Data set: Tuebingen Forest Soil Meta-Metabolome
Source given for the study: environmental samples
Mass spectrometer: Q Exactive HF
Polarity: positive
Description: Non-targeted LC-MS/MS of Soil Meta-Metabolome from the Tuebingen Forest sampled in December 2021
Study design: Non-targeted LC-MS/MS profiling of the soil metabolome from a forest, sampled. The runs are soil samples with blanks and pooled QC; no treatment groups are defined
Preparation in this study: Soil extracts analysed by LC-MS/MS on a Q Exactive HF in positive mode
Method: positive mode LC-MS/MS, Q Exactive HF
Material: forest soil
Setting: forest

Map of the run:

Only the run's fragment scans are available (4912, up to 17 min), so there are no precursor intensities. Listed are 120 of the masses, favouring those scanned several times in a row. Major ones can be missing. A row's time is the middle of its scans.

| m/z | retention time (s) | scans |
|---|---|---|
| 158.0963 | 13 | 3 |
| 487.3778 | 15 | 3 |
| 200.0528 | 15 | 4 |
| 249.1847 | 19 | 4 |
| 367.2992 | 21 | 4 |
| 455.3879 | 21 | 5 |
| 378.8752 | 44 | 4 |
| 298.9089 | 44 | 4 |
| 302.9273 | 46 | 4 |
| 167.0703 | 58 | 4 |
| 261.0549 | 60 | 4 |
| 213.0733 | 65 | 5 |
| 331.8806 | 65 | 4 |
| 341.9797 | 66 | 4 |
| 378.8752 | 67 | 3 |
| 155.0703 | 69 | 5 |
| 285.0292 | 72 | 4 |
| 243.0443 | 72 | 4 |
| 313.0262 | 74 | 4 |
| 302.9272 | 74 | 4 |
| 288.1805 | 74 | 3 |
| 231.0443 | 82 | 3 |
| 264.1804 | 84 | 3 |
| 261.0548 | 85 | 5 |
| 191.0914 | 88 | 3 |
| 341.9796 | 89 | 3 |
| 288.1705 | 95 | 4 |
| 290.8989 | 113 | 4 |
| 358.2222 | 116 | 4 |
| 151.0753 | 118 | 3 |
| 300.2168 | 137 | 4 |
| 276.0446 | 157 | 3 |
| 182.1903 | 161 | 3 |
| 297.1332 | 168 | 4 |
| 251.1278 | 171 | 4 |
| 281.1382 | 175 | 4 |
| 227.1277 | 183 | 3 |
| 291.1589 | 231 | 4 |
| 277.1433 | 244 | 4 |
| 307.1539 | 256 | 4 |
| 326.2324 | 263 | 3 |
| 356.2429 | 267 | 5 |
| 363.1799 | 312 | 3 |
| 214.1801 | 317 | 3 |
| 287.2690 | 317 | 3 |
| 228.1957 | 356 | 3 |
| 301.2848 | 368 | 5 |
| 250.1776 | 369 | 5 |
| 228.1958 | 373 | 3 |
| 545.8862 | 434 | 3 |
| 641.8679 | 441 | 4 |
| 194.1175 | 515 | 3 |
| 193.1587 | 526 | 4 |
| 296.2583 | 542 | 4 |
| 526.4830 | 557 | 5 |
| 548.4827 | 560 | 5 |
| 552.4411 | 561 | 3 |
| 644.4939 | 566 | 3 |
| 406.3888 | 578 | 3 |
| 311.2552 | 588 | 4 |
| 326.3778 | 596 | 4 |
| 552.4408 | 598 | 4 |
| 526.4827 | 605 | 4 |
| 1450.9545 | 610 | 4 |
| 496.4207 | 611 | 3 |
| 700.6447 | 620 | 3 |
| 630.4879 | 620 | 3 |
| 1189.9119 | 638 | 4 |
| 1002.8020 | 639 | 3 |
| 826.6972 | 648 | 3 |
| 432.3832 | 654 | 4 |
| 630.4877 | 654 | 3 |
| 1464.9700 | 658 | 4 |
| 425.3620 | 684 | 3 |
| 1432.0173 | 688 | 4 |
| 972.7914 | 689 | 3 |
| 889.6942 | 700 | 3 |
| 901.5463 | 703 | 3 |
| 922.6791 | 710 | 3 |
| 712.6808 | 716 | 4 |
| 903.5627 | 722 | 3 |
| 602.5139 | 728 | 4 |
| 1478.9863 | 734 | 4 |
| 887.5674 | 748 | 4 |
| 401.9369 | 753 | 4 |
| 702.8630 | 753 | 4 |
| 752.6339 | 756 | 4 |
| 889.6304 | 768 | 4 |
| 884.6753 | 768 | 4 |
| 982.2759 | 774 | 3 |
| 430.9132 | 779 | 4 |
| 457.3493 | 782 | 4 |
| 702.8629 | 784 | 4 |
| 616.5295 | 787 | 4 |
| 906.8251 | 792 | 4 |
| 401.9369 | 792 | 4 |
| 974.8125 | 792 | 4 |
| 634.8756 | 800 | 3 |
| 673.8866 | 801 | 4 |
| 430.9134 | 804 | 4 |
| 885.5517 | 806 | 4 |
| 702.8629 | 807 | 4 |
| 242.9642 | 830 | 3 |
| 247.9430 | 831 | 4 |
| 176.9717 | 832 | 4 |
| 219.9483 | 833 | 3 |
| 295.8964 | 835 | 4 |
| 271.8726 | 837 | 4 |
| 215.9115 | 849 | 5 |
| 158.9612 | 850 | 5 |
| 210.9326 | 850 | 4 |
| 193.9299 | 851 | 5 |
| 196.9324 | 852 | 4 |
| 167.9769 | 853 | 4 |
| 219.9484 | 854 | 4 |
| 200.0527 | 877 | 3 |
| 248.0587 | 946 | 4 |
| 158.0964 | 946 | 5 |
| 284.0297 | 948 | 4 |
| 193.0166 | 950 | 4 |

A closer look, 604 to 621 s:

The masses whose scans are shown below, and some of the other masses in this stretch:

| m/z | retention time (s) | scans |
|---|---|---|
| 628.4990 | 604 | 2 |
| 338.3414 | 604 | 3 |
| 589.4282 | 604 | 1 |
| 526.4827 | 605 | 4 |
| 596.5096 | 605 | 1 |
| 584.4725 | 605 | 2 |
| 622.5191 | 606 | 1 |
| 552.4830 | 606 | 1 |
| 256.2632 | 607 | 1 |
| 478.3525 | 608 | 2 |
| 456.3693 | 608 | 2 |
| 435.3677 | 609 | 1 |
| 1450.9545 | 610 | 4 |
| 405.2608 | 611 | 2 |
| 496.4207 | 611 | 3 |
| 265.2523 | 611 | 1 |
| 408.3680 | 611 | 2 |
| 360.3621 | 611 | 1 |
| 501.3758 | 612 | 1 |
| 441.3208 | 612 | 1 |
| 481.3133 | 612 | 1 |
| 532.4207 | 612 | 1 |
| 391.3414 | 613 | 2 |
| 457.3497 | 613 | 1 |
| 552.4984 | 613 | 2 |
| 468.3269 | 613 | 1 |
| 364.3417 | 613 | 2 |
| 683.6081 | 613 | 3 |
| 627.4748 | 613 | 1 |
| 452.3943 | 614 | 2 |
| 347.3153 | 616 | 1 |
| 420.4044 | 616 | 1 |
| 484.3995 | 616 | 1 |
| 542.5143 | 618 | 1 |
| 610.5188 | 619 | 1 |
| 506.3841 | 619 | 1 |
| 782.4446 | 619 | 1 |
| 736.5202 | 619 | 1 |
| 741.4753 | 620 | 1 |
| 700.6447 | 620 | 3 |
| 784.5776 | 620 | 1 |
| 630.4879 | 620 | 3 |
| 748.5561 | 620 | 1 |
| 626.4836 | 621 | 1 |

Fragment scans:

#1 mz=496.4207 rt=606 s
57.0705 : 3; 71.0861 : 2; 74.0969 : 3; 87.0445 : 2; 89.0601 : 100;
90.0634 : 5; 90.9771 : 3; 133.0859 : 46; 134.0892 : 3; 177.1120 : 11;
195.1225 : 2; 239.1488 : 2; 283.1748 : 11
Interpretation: C26H58NO7+; most likely C26H54O7 as [M+NH4]+. No structure assigned. Class: Organooxygen compounds.
Assigned peaks: 283.1748 = C12H27O7+

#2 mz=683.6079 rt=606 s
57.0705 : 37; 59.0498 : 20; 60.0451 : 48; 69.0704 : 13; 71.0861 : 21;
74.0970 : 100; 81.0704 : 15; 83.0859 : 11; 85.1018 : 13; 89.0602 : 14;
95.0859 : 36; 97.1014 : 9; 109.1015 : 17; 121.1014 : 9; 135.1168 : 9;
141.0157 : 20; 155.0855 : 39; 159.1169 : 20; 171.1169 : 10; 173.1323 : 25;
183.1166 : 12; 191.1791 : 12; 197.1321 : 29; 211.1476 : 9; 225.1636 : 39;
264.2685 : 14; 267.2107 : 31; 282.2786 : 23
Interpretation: Low-mass fragments fit 173.1323 C13H17+, 171.1169 C13H15+, 159.1169 C12H15+, 155.0855 C12H11+, 135.1168 C10H15+, 109.1015 C8H13+, 97.1014 C7H13+, 95.0859 C7H11+, 89.0602 C4H9O2+, 83.0859 C6H11+, 81.0704 C6H9+, 74.0970 C4H12N+, 71.0861 C5H11+, 69.0704 C5H9+.

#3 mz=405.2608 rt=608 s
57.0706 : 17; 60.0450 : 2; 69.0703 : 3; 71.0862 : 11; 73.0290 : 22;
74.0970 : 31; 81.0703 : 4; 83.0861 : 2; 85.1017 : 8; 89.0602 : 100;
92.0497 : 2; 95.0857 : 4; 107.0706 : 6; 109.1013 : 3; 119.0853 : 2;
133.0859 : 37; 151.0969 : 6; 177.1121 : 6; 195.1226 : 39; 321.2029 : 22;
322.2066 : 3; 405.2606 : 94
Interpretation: Ion formula probably C22H38NaO5+. This ion alone may not settle the call.
Assigned peaks: 405.2606 = C22H38NaO5+ precursor; 195.1226 = C8H19O5+; 151.0969 = C6H15O4+; 107.0706 = C4H11O3+; 85.1017 = C6H13+; 73.0290 = C3H5O2+; 71.0862 = C5H11+; 57.0706 = C4H9+

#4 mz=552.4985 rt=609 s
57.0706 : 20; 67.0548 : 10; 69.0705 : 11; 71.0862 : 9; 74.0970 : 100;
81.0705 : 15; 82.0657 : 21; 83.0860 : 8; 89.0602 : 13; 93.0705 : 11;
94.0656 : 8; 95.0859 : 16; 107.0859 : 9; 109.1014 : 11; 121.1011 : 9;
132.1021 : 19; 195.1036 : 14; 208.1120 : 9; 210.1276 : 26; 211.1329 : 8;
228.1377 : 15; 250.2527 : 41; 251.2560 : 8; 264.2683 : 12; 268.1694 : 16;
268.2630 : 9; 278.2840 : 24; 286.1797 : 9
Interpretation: Ion formula probably C34H66NO4+.
Assigned peaks: 278.2840 = C19H36N+; 268.2630 = C17H34NO+; 264.2683 = C18H34N+; 250.2527 = C17H32N+; 132.1021 = C6H14NO2+; 109.1014 = C8H13+; 107.0859 = C8H11+; 95.0859 = C7H11+; 94.0656 = C6H8N+; 93.0705 = C7H9+; 83.0860 = C6H11+; 82.0657 = C5H8N+; 81.0705 = C6H9+; 74.0970 = C4H12N+; 71.0862 = C5H11+; 69.0705 = C5H9+; 67.0548 = C5H7+; 57.0706 = C4H9+

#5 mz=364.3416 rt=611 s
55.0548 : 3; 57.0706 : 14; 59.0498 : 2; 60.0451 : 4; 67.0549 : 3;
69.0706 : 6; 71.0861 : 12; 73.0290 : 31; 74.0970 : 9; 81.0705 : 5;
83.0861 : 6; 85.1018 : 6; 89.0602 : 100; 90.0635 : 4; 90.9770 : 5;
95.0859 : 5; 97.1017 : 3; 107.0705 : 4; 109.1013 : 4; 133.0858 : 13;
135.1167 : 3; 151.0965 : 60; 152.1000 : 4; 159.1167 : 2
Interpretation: C20H46NO4+; most likely C20H42O4 as [M+NH4]+. No structure assigned.
Assigned peaks: 151.0965 = C6H15O4+; 109.1013 = C8H13+; 107.0705 = C4H11O3+; 95.0859 = C7H11+; 85.1018 = C6H13+; 83.0861 = C6H11+; 81.0705 = C6H9+; 73.0290 = C3H5O2+; 71.0861 = C5H11+; 69.0706 = C5H9+; 57.0706 = C4H9+
Chance of each structure for C20H42O4 [M+NH4]+: 2-[2-(2-tetradecoxyethoxy)ethoxy]ethanol, CCCCCCCCCCCCCCOCCOCCOCCO (0.51); 2-[2-(2-tetradecan-2-yloxyethoxy)ethoxy]ethanol, CCCCCCCCCCCCC(C)OCCOCCOCCO (0.05); not listed (0.44)

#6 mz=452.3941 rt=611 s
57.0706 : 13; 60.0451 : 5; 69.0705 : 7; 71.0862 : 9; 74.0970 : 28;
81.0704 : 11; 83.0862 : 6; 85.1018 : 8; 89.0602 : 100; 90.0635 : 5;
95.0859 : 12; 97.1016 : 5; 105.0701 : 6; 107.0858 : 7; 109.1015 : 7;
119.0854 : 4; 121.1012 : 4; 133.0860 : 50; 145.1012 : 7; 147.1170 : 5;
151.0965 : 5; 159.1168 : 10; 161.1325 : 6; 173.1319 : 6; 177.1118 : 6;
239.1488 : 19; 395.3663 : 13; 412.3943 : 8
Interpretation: Ion formula C24H54NO6+; adduct and structure open. Class: Organooxygen compounds.
Assigned peaks: 239.1488 = C10H23O6+; 173.1319 = C13H17+; 161.1325 = C12H17+; 159.1168 = C12H15+; 151.0965 = C6H15O4+; 147.1170 = C11H15+; 145.1012 = C11H13+; 119.0854 = C9H11+; 109.1015 = C8H13+; 107.0858 = C8H11+; 105.0701 = C8H9+; 97.1016 = C7H13+; 95.0859 = C7H11+; 85.1018 = C6H13+; 83.0862 = C6H11+; 81.0704 = C6H9+; 71.0862 = C5H11+; 69.0705 = C5H9+; 57.0706 = C4H9+

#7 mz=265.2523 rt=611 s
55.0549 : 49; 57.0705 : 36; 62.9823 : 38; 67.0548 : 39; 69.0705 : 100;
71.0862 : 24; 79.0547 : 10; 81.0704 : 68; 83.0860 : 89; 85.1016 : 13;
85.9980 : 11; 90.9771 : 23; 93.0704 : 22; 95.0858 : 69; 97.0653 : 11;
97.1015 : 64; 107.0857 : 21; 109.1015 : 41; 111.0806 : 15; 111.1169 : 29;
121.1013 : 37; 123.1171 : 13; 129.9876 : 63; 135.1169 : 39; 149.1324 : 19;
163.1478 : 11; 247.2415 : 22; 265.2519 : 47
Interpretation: C18H33O+; most likely C18H34O2 as [M+H-H2O]+. No structure assigned. Class: Fatty Acyls.
Assigned peaks: 265.2519 = C18H33O+ precursor; 163.1478 = C12H19+; 149.1324 = C11H17+; 135.1169 = C10H15+; 123.1171 = C9H15+; 111.1169 = C8H15+; 111.0806 = C7H11O+; 109.1015 = C8H13+; 107.0857 = C8H11+; 97.1015 = C7H13+; 97.0653 = C6H9O+; 95.0858 = C7H11+; 93.0704 = C7H9+; 85.1016 = C6H13+; 83.0860 = C6H11+; 81.0704 = C6H9+; 79.0547 = C6H7+; 71.0862 = C5H11+; 69.0705 = C5H9+; 67.0548 = C5H7+; 57.0705 = C4H9+; 55.0549 = C4H7+

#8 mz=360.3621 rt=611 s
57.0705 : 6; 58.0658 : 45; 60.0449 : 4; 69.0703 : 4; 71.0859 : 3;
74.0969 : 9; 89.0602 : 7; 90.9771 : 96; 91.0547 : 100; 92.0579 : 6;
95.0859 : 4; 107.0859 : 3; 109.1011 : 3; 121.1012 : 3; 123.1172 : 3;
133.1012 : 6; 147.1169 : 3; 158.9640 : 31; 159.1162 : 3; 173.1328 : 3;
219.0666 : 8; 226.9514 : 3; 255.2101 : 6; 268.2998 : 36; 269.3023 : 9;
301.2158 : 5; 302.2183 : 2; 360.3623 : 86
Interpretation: [M]+ of C25H46N: Cetalkonium, CCCCCCCCCCCCCCCC[N+](C)(C)Cc1ccccc1, or an isomer much like it. Class: Benzene and substituted derivatives.
Assigned peaks: 360.3623 = C25H46N+ precursor; 268.2998 = C18H38N+ loss of C7H8; 95.0859 = C7H11+; 91.0547 = C7H7+; 74.0969 = C4H12N+; 58.0658 = C3H8N+; 57.0705 = C4H9+
Chance of each structure for C25H46N [M]+: Cetalkonium, CCCCCCCCCCCCCCCC[N+](C)(C)Cc1ccccc1 (0.48); not listed (0.52)

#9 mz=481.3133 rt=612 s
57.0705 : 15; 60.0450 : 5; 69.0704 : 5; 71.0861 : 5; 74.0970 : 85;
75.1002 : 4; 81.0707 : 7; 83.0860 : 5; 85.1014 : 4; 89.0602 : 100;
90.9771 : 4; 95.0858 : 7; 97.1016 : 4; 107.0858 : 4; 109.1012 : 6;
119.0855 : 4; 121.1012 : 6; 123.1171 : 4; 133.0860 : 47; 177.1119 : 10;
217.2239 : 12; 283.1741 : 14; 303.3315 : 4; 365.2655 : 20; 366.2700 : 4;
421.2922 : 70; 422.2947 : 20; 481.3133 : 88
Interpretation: C25H46NaO7+; most likely C25H46O7 as [M+Na]+. No structure assigned.
Assigned peaks: 481.3133 = C25H46NaO7+ precursor; 421.2922 = C23H42NaO5+ loss of C2H4O2; 119.0855 = C9H11+; 109.1012 = C8H13+; 107.0858 = C8H11+; 97.1016 = C7H13+; 95.0858 = C7H11+; 83.0860 = C6H11+; 81.0707 = C6H9+; 71.0861 = C5H11+; 69.0704 = C5H9+; 57.0705 = C4H9+

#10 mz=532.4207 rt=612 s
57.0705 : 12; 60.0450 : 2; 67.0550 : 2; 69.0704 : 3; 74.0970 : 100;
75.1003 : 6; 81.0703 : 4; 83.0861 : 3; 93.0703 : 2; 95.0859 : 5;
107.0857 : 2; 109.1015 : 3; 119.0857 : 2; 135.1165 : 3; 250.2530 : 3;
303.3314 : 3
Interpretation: Formula candidates: C29H58NO7+, score 0.61. If C29H58NO7+: assigned ions: 95.0859 C7H11+, 81.0703 C6H9+, 57.0705 C4H9+.

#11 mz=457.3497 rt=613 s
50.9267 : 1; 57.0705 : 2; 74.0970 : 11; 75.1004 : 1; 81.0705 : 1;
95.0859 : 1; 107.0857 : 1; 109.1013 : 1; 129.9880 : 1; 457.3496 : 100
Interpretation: Ion formula C24H50NaO6+; adduct and structure open. This ion alone may not settle the call.

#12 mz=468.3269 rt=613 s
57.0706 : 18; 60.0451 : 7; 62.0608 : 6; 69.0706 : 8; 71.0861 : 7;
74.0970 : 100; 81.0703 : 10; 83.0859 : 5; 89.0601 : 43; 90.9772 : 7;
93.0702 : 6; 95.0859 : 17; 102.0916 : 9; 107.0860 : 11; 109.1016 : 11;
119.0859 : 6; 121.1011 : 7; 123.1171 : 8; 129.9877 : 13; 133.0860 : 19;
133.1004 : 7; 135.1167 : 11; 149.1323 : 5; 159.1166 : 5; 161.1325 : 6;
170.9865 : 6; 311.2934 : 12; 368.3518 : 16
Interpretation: Low-mass fragments fit 161.1325 C12H17+, 135.1167 C10H15+, 123.1171 C9H15+, 119.0859 C9H11+, 109.1016 C8H13+, 107.0860 C8H11+, 102.0916 C5H12NO+, 95.0859 C7H11+, 93.0702 C7H9+, 89.0601 C4H9O2+, 83.0859 C6H11+, 81.0703 C6H9+, 74.0970 C4H12N+, 71.0861 C5H11+.

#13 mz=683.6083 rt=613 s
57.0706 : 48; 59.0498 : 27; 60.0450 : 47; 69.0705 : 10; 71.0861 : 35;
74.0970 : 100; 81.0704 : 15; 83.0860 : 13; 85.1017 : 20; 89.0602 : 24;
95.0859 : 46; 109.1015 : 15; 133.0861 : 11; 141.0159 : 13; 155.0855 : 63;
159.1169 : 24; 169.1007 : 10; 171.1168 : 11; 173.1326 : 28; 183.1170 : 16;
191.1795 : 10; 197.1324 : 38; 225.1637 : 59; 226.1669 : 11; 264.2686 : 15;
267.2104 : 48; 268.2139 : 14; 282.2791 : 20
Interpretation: Low-mass fragments fit 173.1326 C13H17+, 171.1168 C13H15+, 159.1169 C12H15+, 155.0855 C12H11+, 109.1015 C8H13+, 95.0859 C7H11+, 89.0602 C4H9O2+, 85.1017 C6H13+, 83.0860 C6H11+, 81.0704 C6H9+, 74.0970 C4H12N+, 71.0861 C5H11+.

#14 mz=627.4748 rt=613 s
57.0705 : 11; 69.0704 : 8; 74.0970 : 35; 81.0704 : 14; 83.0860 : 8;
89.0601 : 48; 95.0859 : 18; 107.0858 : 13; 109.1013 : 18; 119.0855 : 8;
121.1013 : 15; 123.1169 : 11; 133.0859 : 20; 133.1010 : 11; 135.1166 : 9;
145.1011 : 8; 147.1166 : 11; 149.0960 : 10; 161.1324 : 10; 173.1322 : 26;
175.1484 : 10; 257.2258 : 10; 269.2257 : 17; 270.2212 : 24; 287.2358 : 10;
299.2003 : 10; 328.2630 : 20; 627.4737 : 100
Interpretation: Low-mass fragments fit 161.1324 C12H17+, 149.0960 C10H13O+, 145.1011 C11H13+, 123.1169 C9H15+, 119.0855 C9H11+, 109.1013 C8H13+, 107.0858 C8H11+, 95.0859 C7H11+, 89.0601 C4H9O2+, 83.0860 C6H11+, 81.0704 C6H9+, 74.0970 C4H12N+, 69.0704 C5H9+.

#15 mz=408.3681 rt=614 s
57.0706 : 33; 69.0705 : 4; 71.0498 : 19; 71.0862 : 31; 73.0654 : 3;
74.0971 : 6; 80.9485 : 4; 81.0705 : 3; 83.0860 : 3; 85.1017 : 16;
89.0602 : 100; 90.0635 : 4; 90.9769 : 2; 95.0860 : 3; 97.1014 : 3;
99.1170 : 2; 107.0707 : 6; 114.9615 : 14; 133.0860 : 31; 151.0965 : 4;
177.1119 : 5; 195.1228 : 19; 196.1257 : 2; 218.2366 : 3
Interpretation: [M+NH4]+ of C22H46O5; a weak lead is 2-[2-[2-(2-tetradecoxyethoxy)ethoxy]ethoxy]ethanol, CCCCCCCCCCCCCCOCCOCCOCCOCCO or something close to it. Class: Organooxygen compounds.
Assigned peaks: 195.1228 = C8H19O5+; 151.0965 = C6H15O4+; 107.0707 = C4H11O3+; 85.1017 = C6H13+; 71.0862 = C5H11+; 71.0498 = C4H7O+; 57.0706 = C4H9+

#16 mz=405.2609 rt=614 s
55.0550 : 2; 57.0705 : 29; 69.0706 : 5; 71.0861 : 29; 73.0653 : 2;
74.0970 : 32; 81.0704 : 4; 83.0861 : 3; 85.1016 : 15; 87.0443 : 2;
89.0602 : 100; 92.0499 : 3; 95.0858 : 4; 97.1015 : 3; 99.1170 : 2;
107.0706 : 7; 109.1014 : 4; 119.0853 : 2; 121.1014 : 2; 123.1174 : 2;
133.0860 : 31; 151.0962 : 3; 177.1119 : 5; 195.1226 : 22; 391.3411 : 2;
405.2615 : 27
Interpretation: Ion formula probably C22H38NaO5+. This ion alone may not settle the call.
Assigned peaks: 405.2615 = C22H38NaO5+ precursor; 195.1226 = C8H19O5+; 107.0706 = C4H11O3+; 85.1016 = C6H13+; 71.0861 = C5H11+; 69.0706 = C5H9+; 57.0705 = C4H9+

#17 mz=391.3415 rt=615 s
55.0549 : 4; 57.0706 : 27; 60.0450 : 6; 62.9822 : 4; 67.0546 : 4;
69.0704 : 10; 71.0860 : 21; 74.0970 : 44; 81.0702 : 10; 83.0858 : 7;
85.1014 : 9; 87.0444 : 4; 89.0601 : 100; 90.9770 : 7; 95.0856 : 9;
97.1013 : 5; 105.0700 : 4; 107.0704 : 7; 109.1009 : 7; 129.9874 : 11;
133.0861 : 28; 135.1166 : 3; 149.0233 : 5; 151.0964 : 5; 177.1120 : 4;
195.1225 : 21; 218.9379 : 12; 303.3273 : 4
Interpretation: Appears at about the same time as scan 15, and together they fit one molecule, C22H46O5, as [M+NH4]+ there and [M+H]+ here. So this ion is probably C22H47O5+.
Assigned peaks: 195.1225 = C8H19O5+; 151.0964 = C6H15O4+; 109.1009 = C8H13+; 107.0704 = C4H11O3+; 97.1013 = C7H13+; 95.0856 = C7H11+; 87.0444 = C4H7O2+; 85.1014 = C6H13+; 83.0858 = C6H11+; 81.0702 = C6H9+; 71.0860 = C5H11+; 69.0704 = C5H9+; 57.0706 = C4H9+; 55.0549 = C4H7+
Chance of each structure for C22H46O5 [M+H]+: 2-[2-[2-(2-tetradecoxyethoxy)ethoxy]ethoxy]ethanol, CCCCCCCCCCCCCCOCCOCCOCCOCCO (0.37); not listed (0.63)

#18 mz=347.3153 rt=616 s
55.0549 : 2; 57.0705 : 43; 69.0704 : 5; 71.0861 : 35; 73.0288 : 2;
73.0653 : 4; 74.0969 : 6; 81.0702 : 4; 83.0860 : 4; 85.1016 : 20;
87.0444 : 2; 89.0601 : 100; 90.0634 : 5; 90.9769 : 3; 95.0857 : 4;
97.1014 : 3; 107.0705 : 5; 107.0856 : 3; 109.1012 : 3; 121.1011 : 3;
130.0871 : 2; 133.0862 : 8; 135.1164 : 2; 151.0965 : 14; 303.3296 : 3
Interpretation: Appears at about the same time as scan 5, and together they fit one molecule, C20H42O4, as [M+NH4]+ there and [M+H]+ here. [M+H]+ of C20H42O4; a weak lead is 2-[2-(2-tetradecoxyethoxy)ethoxy]ethanol, CCCCCCCCCCCCCCOCCOCCOCCO or something close to it. Class: Organooxygen compounds.
Assigned peaks: 151.0965 = C6H15O4+; 107.0705 = C4H11O3+; 95.0857 = C7H11+; 85.1016 = C6H13+; 83.0860 = C6H11+; 81.0702 = C6H9+; 73.0653 = C4H9O+; 71.0861 = C5H11+; 69.0704 = C5H9+; 57.0705 = C4H9+

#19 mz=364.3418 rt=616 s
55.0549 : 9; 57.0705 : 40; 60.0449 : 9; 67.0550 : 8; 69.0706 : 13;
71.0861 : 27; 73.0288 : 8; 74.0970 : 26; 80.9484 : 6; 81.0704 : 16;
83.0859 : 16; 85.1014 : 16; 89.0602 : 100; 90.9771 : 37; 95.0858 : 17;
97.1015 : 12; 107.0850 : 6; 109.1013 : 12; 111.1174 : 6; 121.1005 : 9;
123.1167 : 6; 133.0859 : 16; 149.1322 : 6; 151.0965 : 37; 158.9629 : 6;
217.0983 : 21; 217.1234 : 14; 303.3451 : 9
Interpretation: Appears at about the same time as scan 18, and the two masses fit one molecule, C20H42O4, as [M+H]+ there and [M+NH4]+ here. So this ion is probably C20H46NO4+.
Assigned peaks: 151.0965 = C6H15O4+; 149.1322 = C11H17+; 123.1167 = C9H15+; 111.1174 = C8H15+; 109.1013 = C8H13+; 107.0850 = C8H11+; 97.1015 = C7H13+; 95.0858 = C7H11+; 85.1014 = C6H13+; 83.0859 = C6H11+; 81.0704 = C6H9+; 73.0288 = C3H5O2+; 71.0861 = C5H11+; 69.0706 = C5H9+; 67.0550 = C5H7+; 57.0705 = C4H9+; 55.0549 = C4H7+

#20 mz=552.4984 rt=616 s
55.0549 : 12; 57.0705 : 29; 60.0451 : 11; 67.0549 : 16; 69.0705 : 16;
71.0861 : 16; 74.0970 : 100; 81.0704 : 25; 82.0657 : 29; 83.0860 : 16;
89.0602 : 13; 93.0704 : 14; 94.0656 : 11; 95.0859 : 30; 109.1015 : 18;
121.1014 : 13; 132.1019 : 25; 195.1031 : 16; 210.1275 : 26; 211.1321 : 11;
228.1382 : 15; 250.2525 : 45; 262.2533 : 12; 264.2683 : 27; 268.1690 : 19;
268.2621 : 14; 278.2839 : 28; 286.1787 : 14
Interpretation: Low-mass fragments fit 132.1019 C6H14NO2+, 109.1015 C8H13+, 95.0859 C7H11+, 94.0656 C6H8N+, 93.0704 C7H9+, 89.0602 C4H9O2+, 83.0860 C6H11+, 82.0657 C5H8N+, 81.0704 C6H9+, 74.0970 C4H12N+, 71.0861 C5H11+.

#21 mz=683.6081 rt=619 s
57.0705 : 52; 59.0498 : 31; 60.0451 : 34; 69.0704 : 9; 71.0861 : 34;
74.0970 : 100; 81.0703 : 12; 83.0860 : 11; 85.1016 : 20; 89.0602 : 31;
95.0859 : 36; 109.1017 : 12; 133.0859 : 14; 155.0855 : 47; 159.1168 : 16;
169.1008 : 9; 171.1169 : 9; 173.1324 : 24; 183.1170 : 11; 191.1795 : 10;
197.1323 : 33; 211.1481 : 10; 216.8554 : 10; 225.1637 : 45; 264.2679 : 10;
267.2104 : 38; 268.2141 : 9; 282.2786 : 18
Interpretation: Low-mass fragments fit 173.1324 C13H17+, 171.1169 C13H15+, 159.1168 C12H15+, 155.0855 C12H11+, 109.1017 C8H13+, 95.0859 C7H11+, 89.0602 C4H9O2+, 85.1016 C6H13+, 83.0860 C6H11+, 81.0703 C6H9+, 74.0970 C4H12N+, 71.0861 C5H11+, 69.0704 C5H9+.

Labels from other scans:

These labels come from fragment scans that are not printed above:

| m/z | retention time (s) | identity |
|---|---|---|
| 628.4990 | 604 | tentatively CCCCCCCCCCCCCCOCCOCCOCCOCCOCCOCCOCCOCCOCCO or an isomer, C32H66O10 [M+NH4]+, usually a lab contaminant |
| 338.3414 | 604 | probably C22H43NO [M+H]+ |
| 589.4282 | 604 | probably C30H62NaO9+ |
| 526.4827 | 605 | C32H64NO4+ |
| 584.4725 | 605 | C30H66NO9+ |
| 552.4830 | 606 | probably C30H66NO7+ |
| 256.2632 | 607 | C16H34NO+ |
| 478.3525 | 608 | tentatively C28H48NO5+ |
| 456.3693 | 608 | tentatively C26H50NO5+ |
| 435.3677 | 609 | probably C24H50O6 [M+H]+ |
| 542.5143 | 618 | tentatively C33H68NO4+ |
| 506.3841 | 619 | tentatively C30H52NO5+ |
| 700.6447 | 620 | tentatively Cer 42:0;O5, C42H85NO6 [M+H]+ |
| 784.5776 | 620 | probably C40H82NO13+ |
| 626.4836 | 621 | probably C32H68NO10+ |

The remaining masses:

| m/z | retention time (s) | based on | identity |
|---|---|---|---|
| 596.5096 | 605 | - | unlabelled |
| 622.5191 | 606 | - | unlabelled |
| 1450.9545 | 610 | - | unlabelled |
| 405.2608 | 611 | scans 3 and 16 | tentatively C22H38NaO5+ |
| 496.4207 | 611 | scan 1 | probably C26H54O7 [M+NH4]+ |
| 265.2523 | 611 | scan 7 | probably C18H34O2 [M+H-H2O]+ |
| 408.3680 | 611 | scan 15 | tentatively 2-[2-[2-(2-tetradecoxyethoxy)ethoxy]ethoxy]ethanol or an isomer, C22H46O5 [M+NH4]+, usually a lab contaminant |
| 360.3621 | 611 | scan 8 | Cetalkonium or an isomer, C25H46N [M]+, usually a lab contaminant |
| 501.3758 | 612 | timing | probably [M+Na]+ of the molecule that gives 496.4207 (C26H54O7) |
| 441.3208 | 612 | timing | probably [M+H-H2O]+ of the molecule that gives 481.3133 (C25H46O7) |
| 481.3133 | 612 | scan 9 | probably C25H46O7 [M+Na]+ |
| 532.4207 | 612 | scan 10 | unlabelled |
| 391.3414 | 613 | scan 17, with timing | probably [M+H]+ of the molecule that gives 408.3680 (C22H46O5), usually a lab contaminant |
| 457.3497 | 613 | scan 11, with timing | probably [M+Na]+ of the molecule that gives 435.3677 (C24H50O6) |
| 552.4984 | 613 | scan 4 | tentatively C34H66NO4+ |
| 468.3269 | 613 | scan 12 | unlabelled |
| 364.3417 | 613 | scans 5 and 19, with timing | probably [M+NH4]+ of the molecule that gives 347.3153 (tentatively 2-[2-(2-tetradecoxyethoxy)ethoxy]ethanol or an isomer), usually a lab contaminant |
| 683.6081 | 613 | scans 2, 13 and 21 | unlabelled |
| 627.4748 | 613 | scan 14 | unlabelled |
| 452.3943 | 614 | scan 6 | C24H54NO6+ |
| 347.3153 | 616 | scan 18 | tentatively 2-[2-(2-tetradecoxyethoxy)ethoxy]ethanol or an isomer, C20H42O4 [M+H]+, usually a lab contaminant |
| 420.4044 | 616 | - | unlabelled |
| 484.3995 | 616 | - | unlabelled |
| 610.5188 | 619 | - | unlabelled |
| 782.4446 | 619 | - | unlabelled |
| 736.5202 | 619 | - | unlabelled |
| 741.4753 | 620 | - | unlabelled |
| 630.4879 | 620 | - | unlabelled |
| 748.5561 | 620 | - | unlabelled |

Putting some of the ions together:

- At 609 s, 2 masses probably come from one molecule, C24H50O6: 435.3677 [M+H]+ and 457.3497 [M+Na]+.
- At 611 s, 2 masses probably come from one molecule, C26H54O7: 496.4207 [M+NH4]+ and 501.3758 [M+Na]+.
- At 611 s, 2 masses probably come from one molecule, tentatively 2-[2-[2-(2-tetradecoxyethoxy)ethoxy]ethoxy]ethanol or an isomer (C22H46O5), usually a lab contaminant: 408.3680 [M+NH4]+ and 391.3414 [M+H]+.
- At 612 s, 2 masses probably come from one molecule, C25H46O7: 481.3133 [M+Na]+ and 441.3208 [M+H-H2O]+.
- At 616 s, 2 masses probably come from one molecule, tentatively 2-[2-(2-tetradecoxyethoxy)ethoxy]ethanol or an isomer (C20H42O4), usually a lab contaminant: 347.3153 [M+H]+ and 364.3417 [M+NH4]+.